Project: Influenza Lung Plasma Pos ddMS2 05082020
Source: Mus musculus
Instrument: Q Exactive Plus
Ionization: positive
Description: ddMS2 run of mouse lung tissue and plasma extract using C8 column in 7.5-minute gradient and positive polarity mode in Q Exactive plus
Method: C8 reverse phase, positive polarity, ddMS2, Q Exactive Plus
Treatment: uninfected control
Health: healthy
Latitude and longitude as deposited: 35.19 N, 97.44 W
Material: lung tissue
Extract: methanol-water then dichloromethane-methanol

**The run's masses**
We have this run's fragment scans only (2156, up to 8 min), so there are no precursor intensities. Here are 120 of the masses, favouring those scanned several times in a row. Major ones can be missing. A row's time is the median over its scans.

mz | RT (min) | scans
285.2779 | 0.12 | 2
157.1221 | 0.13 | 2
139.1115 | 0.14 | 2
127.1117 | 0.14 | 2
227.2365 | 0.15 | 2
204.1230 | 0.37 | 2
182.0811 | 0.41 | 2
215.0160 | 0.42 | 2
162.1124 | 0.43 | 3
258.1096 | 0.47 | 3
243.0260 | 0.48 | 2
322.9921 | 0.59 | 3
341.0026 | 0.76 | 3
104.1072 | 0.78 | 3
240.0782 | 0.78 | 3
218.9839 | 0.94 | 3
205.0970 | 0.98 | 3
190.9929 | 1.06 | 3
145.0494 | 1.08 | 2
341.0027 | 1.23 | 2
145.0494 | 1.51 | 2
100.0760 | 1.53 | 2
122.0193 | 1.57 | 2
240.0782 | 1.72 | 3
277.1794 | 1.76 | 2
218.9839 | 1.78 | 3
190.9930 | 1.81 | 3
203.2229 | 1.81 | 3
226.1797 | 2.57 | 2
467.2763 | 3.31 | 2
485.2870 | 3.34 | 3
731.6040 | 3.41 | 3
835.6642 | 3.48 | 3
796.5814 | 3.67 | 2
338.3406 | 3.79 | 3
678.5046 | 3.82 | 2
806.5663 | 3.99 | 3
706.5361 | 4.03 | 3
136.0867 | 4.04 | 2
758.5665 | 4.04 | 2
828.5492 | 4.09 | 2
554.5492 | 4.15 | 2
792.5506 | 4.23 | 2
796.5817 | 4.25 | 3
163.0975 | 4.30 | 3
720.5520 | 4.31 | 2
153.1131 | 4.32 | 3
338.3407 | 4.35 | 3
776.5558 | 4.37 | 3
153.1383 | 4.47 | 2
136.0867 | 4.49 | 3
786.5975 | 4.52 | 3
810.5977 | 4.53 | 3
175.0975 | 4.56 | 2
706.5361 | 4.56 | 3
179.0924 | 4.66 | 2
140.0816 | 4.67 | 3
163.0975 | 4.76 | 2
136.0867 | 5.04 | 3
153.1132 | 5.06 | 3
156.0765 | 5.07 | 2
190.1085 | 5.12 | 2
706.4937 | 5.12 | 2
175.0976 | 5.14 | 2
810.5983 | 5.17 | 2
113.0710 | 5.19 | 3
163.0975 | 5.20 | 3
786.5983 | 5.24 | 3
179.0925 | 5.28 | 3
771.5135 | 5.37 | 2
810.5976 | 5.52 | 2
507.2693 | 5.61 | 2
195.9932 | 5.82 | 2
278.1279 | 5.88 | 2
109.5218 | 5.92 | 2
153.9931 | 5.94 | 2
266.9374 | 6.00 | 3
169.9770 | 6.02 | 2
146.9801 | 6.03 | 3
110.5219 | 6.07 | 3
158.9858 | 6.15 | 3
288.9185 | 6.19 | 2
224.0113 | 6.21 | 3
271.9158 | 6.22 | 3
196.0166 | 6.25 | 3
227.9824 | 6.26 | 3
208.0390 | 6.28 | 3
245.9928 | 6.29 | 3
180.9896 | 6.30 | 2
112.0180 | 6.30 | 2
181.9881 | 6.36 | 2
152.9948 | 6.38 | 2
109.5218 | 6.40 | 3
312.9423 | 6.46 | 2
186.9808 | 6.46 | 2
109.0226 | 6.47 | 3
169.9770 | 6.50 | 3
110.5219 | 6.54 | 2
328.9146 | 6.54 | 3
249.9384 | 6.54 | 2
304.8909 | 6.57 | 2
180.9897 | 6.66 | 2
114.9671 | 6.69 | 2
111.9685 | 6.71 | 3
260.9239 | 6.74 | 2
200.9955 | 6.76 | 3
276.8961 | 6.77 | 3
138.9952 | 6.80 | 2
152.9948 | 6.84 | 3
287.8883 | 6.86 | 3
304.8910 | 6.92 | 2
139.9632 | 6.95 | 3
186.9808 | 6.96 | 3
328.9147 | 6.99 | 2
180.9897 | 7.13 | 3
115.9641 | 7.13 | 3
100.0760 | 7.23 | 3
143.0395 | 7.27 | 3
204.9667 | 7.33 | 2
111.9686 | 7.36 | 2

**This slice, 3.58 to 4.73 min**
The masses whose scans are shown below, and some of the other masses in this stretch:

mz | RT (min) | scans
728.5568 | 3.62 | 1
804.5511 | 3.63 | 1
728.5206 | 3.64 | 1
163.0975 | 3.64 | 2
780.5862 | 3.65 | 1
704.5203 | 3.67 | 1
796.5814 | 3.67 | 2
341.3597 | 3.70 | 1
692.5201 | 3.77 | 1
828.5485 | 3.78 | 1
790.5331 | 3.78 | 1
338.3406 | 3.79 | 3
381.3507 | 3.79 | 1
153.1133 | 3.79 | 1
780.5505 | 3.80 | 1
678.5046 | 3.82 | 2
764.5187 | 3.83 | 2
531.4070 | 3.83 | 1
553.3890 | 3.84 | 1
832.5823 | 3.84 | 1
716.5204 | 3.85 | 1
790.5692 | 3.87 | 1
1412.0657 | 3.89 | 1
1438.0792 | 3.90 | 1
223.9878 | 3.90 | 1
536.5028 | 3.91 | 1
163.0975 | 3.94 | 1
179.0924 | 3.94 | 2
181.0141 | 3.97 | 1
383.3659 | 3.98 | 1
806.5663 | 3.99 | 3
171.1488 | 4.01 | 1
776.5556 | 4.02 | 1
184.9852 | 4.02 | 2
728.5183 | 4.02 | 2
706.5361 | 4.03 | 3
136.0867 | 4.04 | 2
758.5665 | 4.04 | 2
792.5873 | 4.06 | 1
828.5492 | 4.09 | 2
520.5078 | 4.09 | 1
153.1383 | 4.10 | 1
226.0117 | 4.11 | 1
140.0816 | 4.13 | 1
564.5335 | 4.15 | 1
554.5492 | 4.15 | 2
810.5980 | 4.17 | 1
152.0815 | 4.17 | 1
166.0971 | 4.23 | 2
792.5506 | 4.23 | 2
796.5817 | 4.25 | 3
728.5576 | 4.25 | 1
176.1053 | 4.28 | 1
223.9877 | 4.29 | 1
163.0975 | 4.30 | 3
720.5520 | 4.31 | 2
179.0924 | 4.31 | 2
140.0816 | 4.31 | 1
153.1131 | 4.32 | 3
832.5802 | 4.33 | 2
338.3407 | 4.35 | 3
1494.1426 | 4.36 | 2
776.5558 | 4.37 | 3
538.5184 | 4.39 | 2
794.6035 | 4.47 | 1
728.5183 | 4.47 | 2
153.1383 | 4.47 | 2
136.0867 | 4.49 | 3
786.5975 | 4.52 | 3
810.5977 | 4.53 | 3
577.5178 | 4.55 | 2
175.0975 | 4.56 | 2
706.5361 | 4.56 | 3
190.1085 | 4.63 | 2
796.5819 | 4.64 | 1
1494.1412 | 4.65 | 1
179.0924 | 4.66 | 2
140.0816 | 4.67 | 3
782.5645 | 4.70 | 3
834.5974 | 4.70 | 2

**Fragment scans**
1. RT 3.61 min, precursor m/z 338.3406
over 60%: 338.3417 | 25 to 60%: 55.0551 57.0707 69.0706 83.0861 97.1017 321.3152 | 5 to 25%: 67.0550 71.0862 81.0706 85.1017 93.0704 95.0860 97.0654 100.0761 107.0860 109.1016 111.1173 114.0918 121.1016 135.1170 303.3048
C22H44NO+; most likely C22H43NO as [M+H]+. No structure assigned.
Annotated peaks:
55.0551 C4H7+
57.0707 C4H9+
67.0550 C5H7+
69.0706 C5H9+
71.0862 C5H11+
81.0706 C6H9+
83.0861 C6H11+
85.1017 C6H13+
93.0704 C7H9+
95.0860 C7H11+
97.0654 C6H9O+
97.1017 C7H13+
100.0761 C5H10NO+
107.0860 C8H11+
109.1016 C8H13+
111.1173 C8H15+
114.0918 C6H12NO+
121.1016 C9H13+
135.1170 C10H15+
303.3048 C22H39+
321.3152 C22H41O+
338.3417 precursor

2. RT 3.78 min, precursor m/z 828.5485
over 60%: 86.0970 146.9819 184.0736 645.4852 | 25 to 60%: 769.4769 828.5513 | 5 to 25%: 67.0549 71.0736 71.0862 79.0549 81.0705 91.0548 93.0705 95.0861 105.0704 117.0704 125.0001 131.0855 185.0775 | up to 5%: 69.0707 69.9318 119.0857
C46H80NNaO8P+; most likely C46H80NO8P as [M+Na]+. No structure assigned.
Annotated peaks:
67.0549 C5H7+
69.0707 C5H9+
71.0862 C5H11+
79.0549 C6H7+
81.0705 C6H9+
86.0970 C5H12N+
91.0548 C7H7+
93.0705 C7H9+
95.0861 C7H11+
105.0704 C8H9+
117.0704 C9H9+
119.0857 C9H11+
131.0855 C10H11+
146.9819 C2H5NaO4P+
828.5513 precursor

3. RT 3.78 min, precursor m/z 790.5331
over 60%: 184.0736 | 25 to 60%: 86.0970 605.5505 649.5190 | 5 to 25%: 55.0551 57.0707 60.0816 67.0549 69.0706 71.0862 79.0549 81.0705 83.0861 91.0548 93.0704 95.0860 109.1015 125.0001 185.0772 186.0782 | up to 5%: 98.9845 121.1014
Ion formula probably C45H77NO8P+.
Annotated peaks:
55.0551 C4H7+
57.0707 C4H9+
60.0816 C3H10N+
67.0549 C5H7+
69.0706 C5H9+
71.0862 C5H11+
79.0549 C6H7+
81.0705 C6H9+
83.0861 C6H11+
86.0970 C5H12N+
91.0548 C7H7+
93.0704 C7H9+
95.0860 C7H11+
98.9845 H4O4P+
109.1015 C8H13+
121.1014 C9H13+
125.0001 C2H6O4P+
184.0736 C5H15NO4P+
605.5505 C39H73O4+

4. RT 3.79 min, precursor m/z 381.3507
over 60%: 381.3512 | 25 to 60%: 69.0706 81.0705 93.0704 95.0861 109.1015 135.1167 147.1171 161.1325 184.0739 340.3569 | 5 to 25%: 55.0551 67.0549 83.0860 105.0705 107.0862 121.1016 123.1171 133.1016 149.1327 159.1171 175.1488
Low-mass fragments fit 161.1325 C12H17+, 159.1171 C12H15+, 149.1327 C11H17+, 147.1171 C11H15+, 135.1167 C10H15+, 133.1016 C10H13+, 123.1171 C9H15+, 121.1016 C9H13+, 109.1015 C8H13+, 107.0862 C8H11+, 105.0705 C8H9+, 95.0861 C7H11+, 93.0704 C7H9+, 83.0860 C6H11+, 81.0705 C6H9+, 69.0706 C5H9+, 67.0549 C5H7+, 55.0551 C4H7+.

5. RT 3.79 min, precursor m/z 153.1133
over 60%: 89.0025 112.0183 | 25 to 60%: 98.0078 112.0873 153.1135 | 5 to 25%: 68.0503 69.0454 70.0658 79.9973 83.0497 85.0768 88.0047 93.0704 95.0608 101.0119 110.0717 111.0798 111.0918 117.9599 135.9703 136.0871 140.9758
Ion formula probably C7H13N4+.

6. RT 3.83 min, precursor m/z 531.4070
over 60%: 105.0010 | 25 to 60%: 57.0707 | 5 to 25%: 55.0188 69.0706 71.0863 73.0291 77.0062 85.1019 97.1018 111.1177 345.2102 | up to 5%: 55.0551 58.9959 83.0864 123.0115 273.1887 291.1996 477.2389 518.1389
Level 3: C30H58O5S | [M+H]+ | CCCCCCCCCCCCOC(=O)CCSCCC(=O)OCCCCCCC(O)CCCCC or isomer Chain isomers are possible.
Annotated peaks:
71.0863 C5H11+
73.0291 C3H5O2+
77.0062 C2H5OS+
83.0864 C6H11+
85.1019 C6H13+
97.1018 C7H13+
105.0010 C3H5O2S+
111.1177 C8H15+
123.0115 C3H7O3S+
273.1887 C15H29O2S+
291.1996 C15H31O3S+
345.2102 C18H33O4S+

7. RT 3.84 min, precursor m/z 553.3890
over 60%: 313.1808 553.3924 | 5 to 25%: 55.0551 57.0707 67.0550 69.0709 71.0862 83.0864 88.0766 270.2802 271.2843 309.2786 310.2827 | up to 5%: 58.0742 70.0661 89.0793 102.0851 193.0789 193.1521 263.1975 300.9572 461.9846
Elutes with scan 6, and the two masses fit one molecule, C30H58O5S, as [M+H]+ there and [M+Na]+ here. So this ion is probably C30H58NaO5S+.
Structure candidates for C30H58O5S [M+Na]+, most likely first:
Didodecyl 3,3'-sulphinylbispropionate, CCCCCCCCCCCCOC(=O)CC[S+]([O-])CCC(=O)OCCCCCCCCCCCC, p=24%
none of these, p=76%
Annotated peaks:
55.0551 C4H7+
57.0707 C4H9+
67.0550 C5H7+
69.0709 C5H9+
71.0862 C5H11+
83.0864 C6H11+
309.2786 C18H38NaO2+
313.1808 C15H30NaO3S+
553.3924 precursor

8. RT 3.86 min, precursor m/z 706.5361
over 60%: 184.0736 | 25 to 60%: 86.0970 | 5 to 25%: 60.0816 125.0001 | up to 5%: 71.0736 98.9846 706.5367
[M+H]+ of PC 30:0, C38H76NO8P (rule-based lipid annotation).
Annotated peaks:
60.0816 C3H10N+
86.0970 C5H12N+
125.0001 C2H6O4P+
184.0736 C5H15NO4P+
706.5367 precursor

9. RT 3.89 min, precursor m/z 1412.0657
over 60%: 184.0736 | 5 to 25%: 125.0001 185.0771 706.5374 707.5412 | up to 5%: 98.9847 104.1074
Ion formula probably C76H153N2O16P2+.
Annotated peaks:
98.9847 H4O4P+
125.0001 C2H6O4P+
184.0736 C5H15NO4P+

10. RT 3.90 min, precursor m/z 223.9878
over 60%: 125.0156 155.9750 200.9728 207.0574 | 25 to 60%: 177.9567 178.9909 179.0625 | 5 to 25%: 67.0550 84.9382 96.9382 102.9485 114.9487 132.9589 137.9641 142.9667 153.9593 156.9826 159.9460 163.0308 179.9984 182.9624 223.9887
Likely inorganic or metal-containing ion. A better scan would help confirm this.

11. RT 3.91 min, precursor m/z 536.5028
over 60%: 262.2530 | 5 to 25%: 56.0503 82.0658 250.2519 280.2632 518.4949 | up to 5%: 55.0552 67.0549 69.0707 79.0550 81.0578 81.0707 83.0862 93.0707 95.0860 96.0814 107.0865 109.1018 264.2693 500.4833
Tentatively the lipid Cer 34:2;O2 (C34H65NO3, [M+H]+).
Annotated peaks:
56.0503 C3H6N+
67.0549 C5H7+
69.0707 C5H9+
82.0658 C5H8N+
93.0707 C7H9+
262.2530 C18H32N+
264.2693 C18H34N+
500.4833 C34H62NO+
518.4949 C34H64NO2+

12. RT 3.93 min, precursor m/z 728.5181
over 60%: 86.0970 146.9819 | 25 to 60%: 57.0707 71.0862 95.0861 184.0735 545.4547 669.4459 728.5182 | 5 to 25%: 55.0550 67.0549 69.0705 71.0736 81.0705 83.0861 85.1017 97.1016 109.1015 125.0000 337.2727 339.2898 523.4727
Appears at about the same time as scan 8, and together they fit one molecule, C38H76NO8P, as [M+H]+ there and [M+Na]+ here. So this ion is probably C38H76NNaO8P+.
Annotated peaks:
55.0550 C4H7+
57.0707 C4H9+
67.0549 C5H7+
69.0705 C5H9+
71.0862 C5H11+
81.0705 C6H9+
83.0861 C6H11+
85.1017 C6H13+
86.0970 C5H12N+
95.0861 C7H11+
97.1016 C7H13+
109.1015 C8H13+
146.9819 C2H5NaO4P+
337.2727 C19H38NaO3+
545.4547 C33H62NaO4+
728.5182 precursor

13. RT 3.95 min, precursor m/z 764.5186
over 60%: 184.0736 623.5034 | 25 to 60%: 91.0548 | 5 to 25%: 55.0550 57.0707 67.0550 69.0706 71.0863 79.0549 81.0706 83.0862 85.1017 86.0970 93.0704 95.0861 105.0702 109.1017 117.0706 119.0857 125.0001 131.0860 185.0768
The ion is C43H75NO8P+. Likely class: Glycerophospholipids.
Annotated peaks:
55.0550 C4H7+
57.0707 C4H9+
67.0550 C5H7+
69.0706 C5H9+
71.0863 C5H11+
79.0549 C6H7+
81.0706 C6H9+
83.0862 C6H11+
85.1017 C6H13+
86.0970 C5H12N+
91.0548 C7H7+
93.0704 C7H9+
95.0861 C7H11+
105.0702 C8H9+
109.1017 C8H13+
117.0706 C9H9+
119.0857 C9H11+
125.0001 C2H6O4P+
131.0860 C10H11+
184.0736 C5H15NO4P+

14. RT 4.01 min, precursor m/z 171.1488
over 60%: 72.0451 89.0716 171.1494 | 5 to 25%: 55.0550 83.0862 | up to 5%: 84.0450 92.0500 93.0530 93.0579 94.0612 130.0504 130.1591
C9H19N2O+; most likely C9H18N2O as [M+H]+. No structure assigned.
Structure candidates for C9H18N2O [M+H]+, most likely first:
3-Cyclohexyl-1,1-dimethylurea, CN(C)C(=O)NC1CCCCC1, p=28%
none of these, p=72%
Annotated peaks:
55.0550 C4H7+
72.0451 C3H6NO+
83.0862 C6H11+
84.0450 C4H6NO+
89.0716 C3H9N2O+
92.0500 C6H6N+
171.1494 precursor

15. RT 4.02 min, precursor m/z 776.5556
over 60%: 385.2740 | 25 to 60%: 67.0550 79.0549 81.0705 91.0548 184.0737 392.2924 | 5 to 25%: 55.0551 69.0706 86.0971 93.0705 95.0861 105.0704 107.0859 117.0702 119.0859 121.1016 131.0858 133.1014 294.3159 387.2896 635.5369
Ion formula probably C45H79NO7P+. Likely class: Glycerophospholipids.
Annotated peaks:
55.0551 C4H7+
67.0550 C5H7+
69.0706 C5H9+
79.0549 C6H7+
81.0705 C6H9+
86.0971 C5H12N+
91.0548 C7H7+
93.0705 C7H9+
95.0861 C7H11+
105.0704 C8H9+
107.0859 C8H11+
117.0702 C9H9+
119.0859 C9H11+
121.1016 C9H13+
131.0858 C10H11+
133.1014 C10H13+
184.0737 C5H15NO4P+
294.3159 C20H40N+
387.2896 C25H39O3+
392.2924 C20H43NO4P+

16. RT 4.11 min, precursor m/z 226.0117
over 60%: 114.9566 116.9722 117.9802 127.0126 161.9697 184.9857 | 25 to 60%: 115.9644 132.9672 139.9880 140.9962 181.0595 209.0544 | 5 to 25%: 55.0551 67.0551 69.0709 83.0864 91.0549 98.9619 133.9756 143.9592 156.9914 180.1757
Likely inorganic or metal-containing ion.

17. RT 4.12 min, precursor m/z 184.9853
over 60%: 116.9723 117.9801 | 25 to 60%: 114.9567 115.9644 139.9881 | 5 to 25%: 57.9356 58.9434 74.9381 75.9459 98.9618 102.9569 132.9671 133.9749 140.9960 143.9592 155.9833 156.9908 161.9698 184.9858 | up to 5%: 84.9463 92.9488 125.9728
Likely inorganic or metal-containing ion.

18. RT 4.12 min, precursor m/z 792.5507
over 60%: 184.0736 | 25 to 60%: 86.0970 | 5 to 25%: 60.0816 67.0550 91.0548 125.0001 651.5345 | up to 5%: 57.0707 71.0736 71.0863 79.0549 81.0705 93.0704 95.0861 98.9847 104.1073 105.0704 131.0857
Ion formula probably C45H79NO8P+. Likely class: Glycerophospholipids.
Annotated peaks:
60.0816 C3H10N+
67.0550 C5H7+
86.0970 C5H12N+
91.0548 C7H7+
125.0001 C2H6O4P+
184.0736 C5H15NO4P+

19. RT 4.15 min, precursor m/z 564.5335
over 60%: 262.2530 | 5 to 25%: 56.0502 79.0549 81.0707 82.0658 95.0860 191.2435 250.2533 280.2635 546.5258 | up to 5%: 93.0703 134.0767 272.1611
Tentatively the lipid Cer 36:2;O2 (C36H69NO3, [M+H]+).
Annotated peaks:
56.0502 C3H6N+
79.0549 C6H7+
81.0707 C6H9+
82.0658 C5H8N+
93.0703 C7H9+
95.0860 C7H11+
250.2533 C17H32N+
262.2530 C18H32N+
280.2635 C18H34NO+
546.5258 C36H68NO2+

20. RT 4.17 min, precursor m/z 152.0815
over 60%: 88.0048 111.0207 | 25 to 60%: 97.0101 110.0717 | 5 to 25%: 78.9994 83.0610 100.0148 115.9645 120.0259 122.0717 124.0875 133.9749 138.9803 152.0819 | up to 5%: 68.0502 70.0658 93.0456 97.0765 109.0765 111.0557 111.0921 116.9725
Ion formula probably C7H10N3O+. This spectrum alone may not be enough to confirm it. Some main peaks are unassigned, so the spectrum may be mixed.

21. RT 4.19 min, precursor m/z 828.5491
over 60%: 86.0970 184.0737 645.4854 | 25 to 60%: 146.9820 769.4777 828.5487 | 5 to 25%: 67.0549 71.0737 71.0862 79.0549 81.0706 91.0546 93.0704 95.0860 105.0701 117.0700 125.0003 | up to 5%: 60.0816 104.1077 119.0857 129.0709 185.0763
C46H80NNaO8P+; most likely C46H80NO8P as [M+Na]+. No structure assigned. Likely class: Glycerophospholipids.
Annotated peaks:
60.0816 C3H10N+
67.0549 C5H7+
71.0862 C5H11+
79.0549 C6H7+
81.0706 C6H9+
86.0970 C5H12N+
91.0546 C7H7+
93.0704 C7H9+
95.0860 C7H11+
104.1077 C5H14NO+
105.0701 C8H9+
117.0700 C9H9+
119.0857 C9H11+
129.0709 C10H9+
146.9820 C2H5NaO4P+
828.5487 precursor

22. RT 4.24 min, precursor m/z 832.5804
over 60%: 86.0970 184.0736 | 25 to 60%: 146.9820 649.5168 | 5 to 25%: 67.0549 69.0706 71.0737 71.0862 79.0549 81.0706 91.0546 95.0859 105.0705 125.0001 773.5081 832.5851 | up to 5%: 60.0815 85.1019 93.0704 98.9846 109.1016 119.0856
Ion formula probably C46H84NNaO8P+.
Annotated peaks:
60.0815 C3H10N+
67.0549 C5H7+
69.0706 C5H9+
71.0862 C5H11+
79.0549 C6H7+
81.0706 C6H9+
85.1019 C6H13+
86.0970 C5H12N+
91.0546 C7H7+
93.0704 C7H9+
95.0859 C7H11+
105.0705 C8H9+
146.9820 C2H5NaO4P+
832.5851 precursor

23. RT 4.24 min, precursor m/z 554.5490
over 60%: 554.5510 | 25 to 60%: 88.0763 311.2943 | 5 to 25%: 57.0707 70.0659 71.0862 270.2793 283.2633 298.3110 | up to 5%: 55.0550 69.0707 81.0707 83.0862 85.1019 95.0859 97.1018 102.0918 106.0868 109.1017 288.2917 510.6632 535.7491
The ion is C35H72NO3+.
Annotated peaks:
57.0707 C4H9+
69.0707 C5H9+
71.0862 C5H11+
81.0707 C6H9+
83.0862 C6H11+
85.1019 C6H13+
95.0859 C7H11+
97.1018 C7H13+
270.2793 C17H36NO+
283.2633 C18H35O2+
288.2917 C17H38NO2+
298.3110 C19H40NO+
554.5510 precursor

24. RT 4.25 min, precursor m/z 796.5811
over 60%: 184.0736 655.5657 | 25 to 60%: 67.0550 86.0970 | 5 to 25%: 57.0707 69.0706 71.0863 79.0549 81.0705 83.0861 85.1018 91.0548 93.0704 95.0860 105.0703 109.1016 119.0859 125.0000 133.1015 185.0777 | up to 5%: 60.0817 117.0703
The ion is C45H83NO8P+.
Annotated peaks:
57.0707 C4H9+
60.0817 C3H10N+
67.0550 C5H7+
69.0706 C5H9+
71.0863 C5H11+
79.0549 C6H7+
81.0705 C6H9+
83.0861 C6H11+
85.1018 C6H13+
86.0970 C5H12N+
91.0548 C7H7+
93.0704 C7H9+
95.0860 C7H11+
105.0703 C8H9+
109.1016 C8H13+
117.0703 C9H9+
119.0859 C9H11+
125.0000 C2H6O4P+
133.1015 C10H13+
184.0736 C5H15NO4P+

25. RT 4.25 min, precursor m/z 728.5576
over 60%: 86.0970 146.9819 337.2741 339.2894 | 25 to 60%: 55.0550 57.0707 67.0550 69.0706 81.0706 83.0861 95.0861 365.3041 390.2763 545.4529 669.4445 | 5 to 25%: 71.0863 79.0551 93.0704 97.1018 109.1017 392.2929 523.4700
Tentatively the lipid PE O-36:3 (C41H78NO7P, [M+H]+).
Annotated peaks:
55.0550 C4H7+
57.0707 C4H9+
67.0550 C5H7+
69.0706 C5H9+
71.0863 C5H11+
79.0551 C6H7+
81.0706 C6H9+
83.0861 C6H11+
86.0970 C5H12N+
93.0704 C7H9+
95.0861 C7H11+
97.1018 C7H13+
109.1017 C8H13+
337.2741 C21H37O3+
339.2894 C21H39O3+
392.2929 C20H43NO4P+

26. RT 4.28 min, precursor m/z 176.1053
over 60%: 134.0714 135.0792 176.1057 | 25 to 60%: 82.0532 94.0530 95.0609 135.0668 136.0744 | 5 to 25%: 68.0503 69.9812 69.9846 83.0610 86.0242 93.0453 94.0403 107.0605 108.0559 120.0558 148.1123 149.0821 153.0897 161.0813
Low-mass fragments fit 148.1123 C10H14N+, 135.0668 C6H7N4+, 134.0714 C7H8N3+, 120.0558 C6H6N3+, 108.0559 C5H6N3+, 107.0605 C6H7N2+, 86.0242 C3H4NO2+, 83.0610 C4H7N2+, 68.0503 C4H6N+.

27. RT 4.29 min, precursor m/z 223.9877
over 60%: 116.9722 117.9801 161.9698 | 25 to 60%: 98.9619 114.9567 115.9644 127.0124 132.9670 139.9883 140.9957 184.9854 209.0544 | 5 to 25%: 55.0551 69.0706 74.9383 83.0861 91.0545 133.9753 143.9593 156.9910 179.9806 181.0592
Likely inorganic or metal-containing ion.

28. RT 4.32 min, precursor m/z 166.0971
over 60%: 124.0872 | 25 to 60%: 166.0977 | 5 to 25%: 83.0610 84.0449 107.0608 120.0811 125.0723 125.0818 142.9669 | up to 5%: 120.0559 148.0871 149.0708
C8H12N3O+; most likely C8H11N3O as [M+H]+. No structure assigned.
Annotated peaks:
83.0610 C4H7N2+
84.0449 C4H6NO+
107.0608 C6H7N2+
124.0872 C6H10N3+
125.0723 C6H9N2O+
166.0977 precursor

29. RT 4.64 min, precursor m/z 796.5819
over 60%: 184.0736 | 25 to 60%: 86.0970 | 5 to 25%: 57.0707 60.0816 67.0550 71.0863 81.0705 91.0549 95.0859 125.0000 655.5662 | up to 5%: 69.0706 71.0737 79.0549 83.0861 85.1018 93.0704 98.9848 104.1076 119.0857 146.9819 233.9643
The ion is C45H83NO8P+.
Annotated peaks:
57.0707 C4H9+
60.0816 C3H10N+
67.0550 C5H7+
71.0863 C5H11+
81.0705 C6H9+
86.0970 C5H12N+
91.0549 C7H7+
95.0859 C7H11+
125.0000 C2H6O4P+
184.0736 C5H15NO4P+
655.5662 C43H75O4+

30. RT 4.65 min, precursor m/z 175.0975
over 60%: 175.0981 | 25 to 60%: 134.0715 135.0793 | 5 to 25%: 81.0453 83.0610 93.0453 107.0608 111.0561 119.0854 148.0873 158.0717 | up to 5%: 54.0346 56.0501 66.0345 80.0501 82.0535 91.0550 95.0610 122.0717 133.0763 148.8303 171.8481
The ion is C9H11N4+.
Annotated peaks:
54.0346 C3H4N+
56.0501 C3H6N+
66.0345 C4H4N+
80.0501 C5H6N+
81.0453 C4H5N2+
83.0610 C4H7N2+
91.0550 C7H7+
93.0453 C5H5N2+
95.0610 C5H7N2+
107.0608 C6H7N2+
122.0717 C6H8N3+
133.0763 C8H9N2+
134.0715 C7H8N3+
135.0793 C7H9N3+•
148.0873 C8H10N3+
158.0717 C9H8N3+
175.0981 precursor

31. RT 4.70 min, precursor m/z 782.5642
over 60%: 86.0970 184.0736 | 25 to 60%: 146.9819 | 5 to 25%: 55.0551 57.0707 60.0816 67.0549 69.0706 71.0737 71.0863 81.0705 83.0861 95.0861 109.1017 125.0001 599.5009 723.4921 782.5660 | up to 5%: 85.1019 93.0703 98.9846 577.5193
The ion is C42H82NNaO8P+.
Annotated peaks:
55.0551 C4H7+
57.0707 C4H9+
60.0816 C3H10N+
67.0549 C5H7+
69.0706 C5H9+
71.0863 C5H11+
81.0705 C6H9+
83.0861 C6H11+
85.1019 C6H13+
86.0970 C5H12N+
93.0703 C7H9+
95.0861 C7H11+
109.1017 C8H13+
146.9819 C2H5NaO4P+
599.5009 C37H68NaO4+
782.5660 precursor

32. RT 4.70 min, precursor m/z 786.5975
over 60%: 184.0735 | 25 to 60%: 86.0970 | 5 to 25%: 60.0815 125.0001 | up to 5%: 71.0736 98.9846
[M+H]+ of PC 36:2, C44H84NO8P (rule-based lipid annotation).
Annotated peaks:
60.0815 C3H10N+
86.0970 C5H12N+
125.0001 C2H6O4P+
184.0735 C5H15NO4P+

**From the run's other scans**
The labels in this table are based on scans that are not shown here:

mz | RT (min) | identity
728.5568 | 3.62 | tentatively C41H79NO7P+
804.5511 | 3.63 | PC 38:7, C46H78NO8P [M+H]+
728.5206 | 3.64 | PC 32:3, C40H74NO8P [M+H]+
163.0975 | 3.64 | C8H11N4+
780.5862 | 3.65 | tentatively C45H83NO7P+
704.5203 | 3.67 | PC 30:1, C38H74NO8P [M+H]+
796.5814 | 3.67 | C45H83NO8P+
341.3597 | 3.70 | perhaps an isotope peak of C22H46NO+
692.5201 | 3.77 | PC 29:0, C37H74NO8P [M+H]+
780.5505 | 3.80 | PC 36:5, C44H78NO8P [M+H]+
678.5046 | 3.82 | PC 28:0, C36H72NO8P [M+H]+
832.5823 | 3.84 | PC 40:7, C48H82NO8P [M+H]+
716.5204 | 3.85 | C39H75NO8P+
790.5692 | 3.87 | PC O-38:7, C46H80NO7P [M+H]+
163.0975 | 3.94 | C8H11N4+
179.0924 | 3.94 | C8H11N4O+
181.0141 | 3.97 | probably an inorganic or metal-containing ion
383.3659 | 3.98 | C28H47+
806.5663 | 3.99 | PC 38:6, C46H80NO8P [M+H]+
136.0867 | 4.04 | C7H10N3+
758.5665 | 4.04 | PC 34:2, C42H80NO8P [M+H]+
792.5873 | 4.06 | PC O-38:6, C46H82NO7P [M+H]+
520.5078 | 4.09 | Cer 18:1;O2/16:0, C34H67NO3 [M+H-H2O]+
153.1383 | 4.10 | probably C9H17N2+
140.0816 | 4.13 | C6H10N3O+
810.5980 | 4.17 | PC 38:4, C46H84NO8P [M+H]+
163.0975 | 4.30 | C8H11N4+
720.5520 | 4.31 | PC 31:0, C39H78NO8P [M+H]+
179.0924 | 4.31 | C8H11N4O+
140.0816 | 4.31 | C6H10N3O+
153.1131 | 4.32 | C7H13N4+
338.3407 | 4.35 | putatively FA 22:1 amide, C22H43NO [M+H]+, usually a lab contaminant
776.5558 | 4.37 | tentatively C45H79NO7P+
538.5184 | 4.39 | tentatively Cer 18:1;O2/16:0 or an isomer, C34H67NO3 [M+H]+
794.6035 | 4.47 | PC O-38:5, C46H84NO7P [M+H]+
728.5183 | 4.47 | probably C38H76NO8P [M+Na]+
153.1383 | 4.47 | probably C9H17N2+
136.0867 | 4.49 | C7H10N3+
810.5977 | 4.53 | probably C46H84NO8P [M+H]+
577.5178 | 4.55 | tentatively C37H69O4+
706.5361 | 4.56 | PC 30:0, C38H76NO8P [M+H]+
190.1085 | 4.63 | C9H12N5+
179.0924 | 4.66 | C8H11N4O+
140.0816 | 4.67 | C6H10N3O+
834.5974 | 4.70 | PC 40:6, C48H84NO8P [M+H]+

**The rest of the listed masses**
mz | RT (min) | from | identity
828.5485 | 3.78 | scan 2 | probably C46H80NO8P [M+Na]+
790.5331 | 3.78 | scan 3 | tentatively C45H77NO8P+
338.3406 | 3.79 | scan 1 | probably C22H43NO [M+H]+
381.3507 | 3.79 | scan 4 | unknown
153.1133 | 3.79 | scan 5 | tentatively C7H13N4+
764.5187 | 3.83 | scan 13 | C43H75NO8P+
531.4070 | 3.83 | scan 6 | tentatively CCCCCCCCCCCCOC(=O)CCSCCC(=O)OCCCCCCC(O)CCCCC or an isomer, C30H58O5S [M+H]+, usually a lab contaminant
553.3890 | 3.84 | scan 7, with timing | probably [M+Na]+ of the molecule that gives 531.4070 (tentatively CCCCCCCCCCCCOC(=O)CCSCCC(=O)OCCCCCCC(O)CCCCC or an isomer), usually a lab contaminant
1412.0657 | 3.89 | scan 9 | tentatively C76H153N2O16P2+
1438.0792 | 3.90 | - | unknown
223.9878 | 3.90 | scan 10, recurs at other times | probably an inorganic or metal-containing ion (perhaps background, or a peak's tail)
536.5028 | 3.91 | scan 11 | tentatively Cer 34:2;O2, C34H65NO3 [M+H]+
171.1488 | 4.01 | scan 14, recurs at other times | probably C9H18N2O [M+H]+ (perhaps background, or a peak's tail)
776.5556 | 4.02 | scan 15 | tentatively C45H79NO7P+
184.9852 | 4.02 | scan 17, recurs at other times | probably an inorganic or metal-containing ion (perhaps background, or a peak's tail)
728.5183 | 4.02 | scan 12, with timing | probably [M+Na]+ of the molecule that gives 706.5361 (PC 30:0)
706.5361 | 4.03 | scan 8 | PC 30:0, C38H76NO8P [M+H]+
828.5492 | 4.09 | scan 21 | probably C46H80NO8P [M+Na]+
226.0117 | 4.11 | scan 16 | probably an inorganic or metal-containing ion
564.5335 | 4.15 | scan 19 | tentatively Cer 36:2;O2, C36H69NO3 [M+H]+
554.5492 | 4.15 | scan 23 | C35H72NO3+
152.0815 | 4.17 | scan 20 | tentatively C7H10N3O+ (the spectrum may be mixed)
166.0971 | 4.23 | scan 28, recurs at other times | probably C8H11N3O [M+H]+ (perhaps background, or a peak's tail)
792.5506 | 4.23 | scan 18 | tentatively C45H79NO8P+
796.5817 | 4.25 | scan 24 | C45H83NO8P+
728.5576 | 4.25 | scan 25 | tentatively PE O-36:3, C41H78NO7P [M+H]+
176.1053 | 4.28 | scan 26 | unknown
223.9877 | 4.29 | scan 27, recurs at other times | probably an inorganic or metal-containing ion (perhaps background, or a peak's tail)
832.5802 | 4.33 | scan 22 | tentatively C46H84NNaO8P+
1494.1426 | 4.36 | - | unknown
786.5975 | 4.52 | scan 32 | PC 36:2, C44H84NO8P [M+H]+
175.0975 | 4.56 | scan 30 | C9H11N4+
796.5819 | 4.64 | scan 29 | C45H83NO8P+
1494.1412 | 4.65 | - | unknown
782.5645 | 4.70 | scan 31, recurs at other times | C42H82NNaO8P+ (perhaps background, or a peak's tail)

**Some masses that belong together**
- At 3.83 min, 2 masses probably come from one molecule, tentatively CCCCCCCCCCCCOC(=O)CCSCCC(=O)OCCCCCCC(O)CCCCC or an isomer (C30H58O5S), usually a lab contaminant: 531.4070 [M+H]+ and 553.3890 [M+Na]+.
- At 4.03 min, 2 masses probably come from one molecule, PC 30:0 (C38H76NO8P): 706.5361 [M+H]+ and 728.5183 [M+Na]+.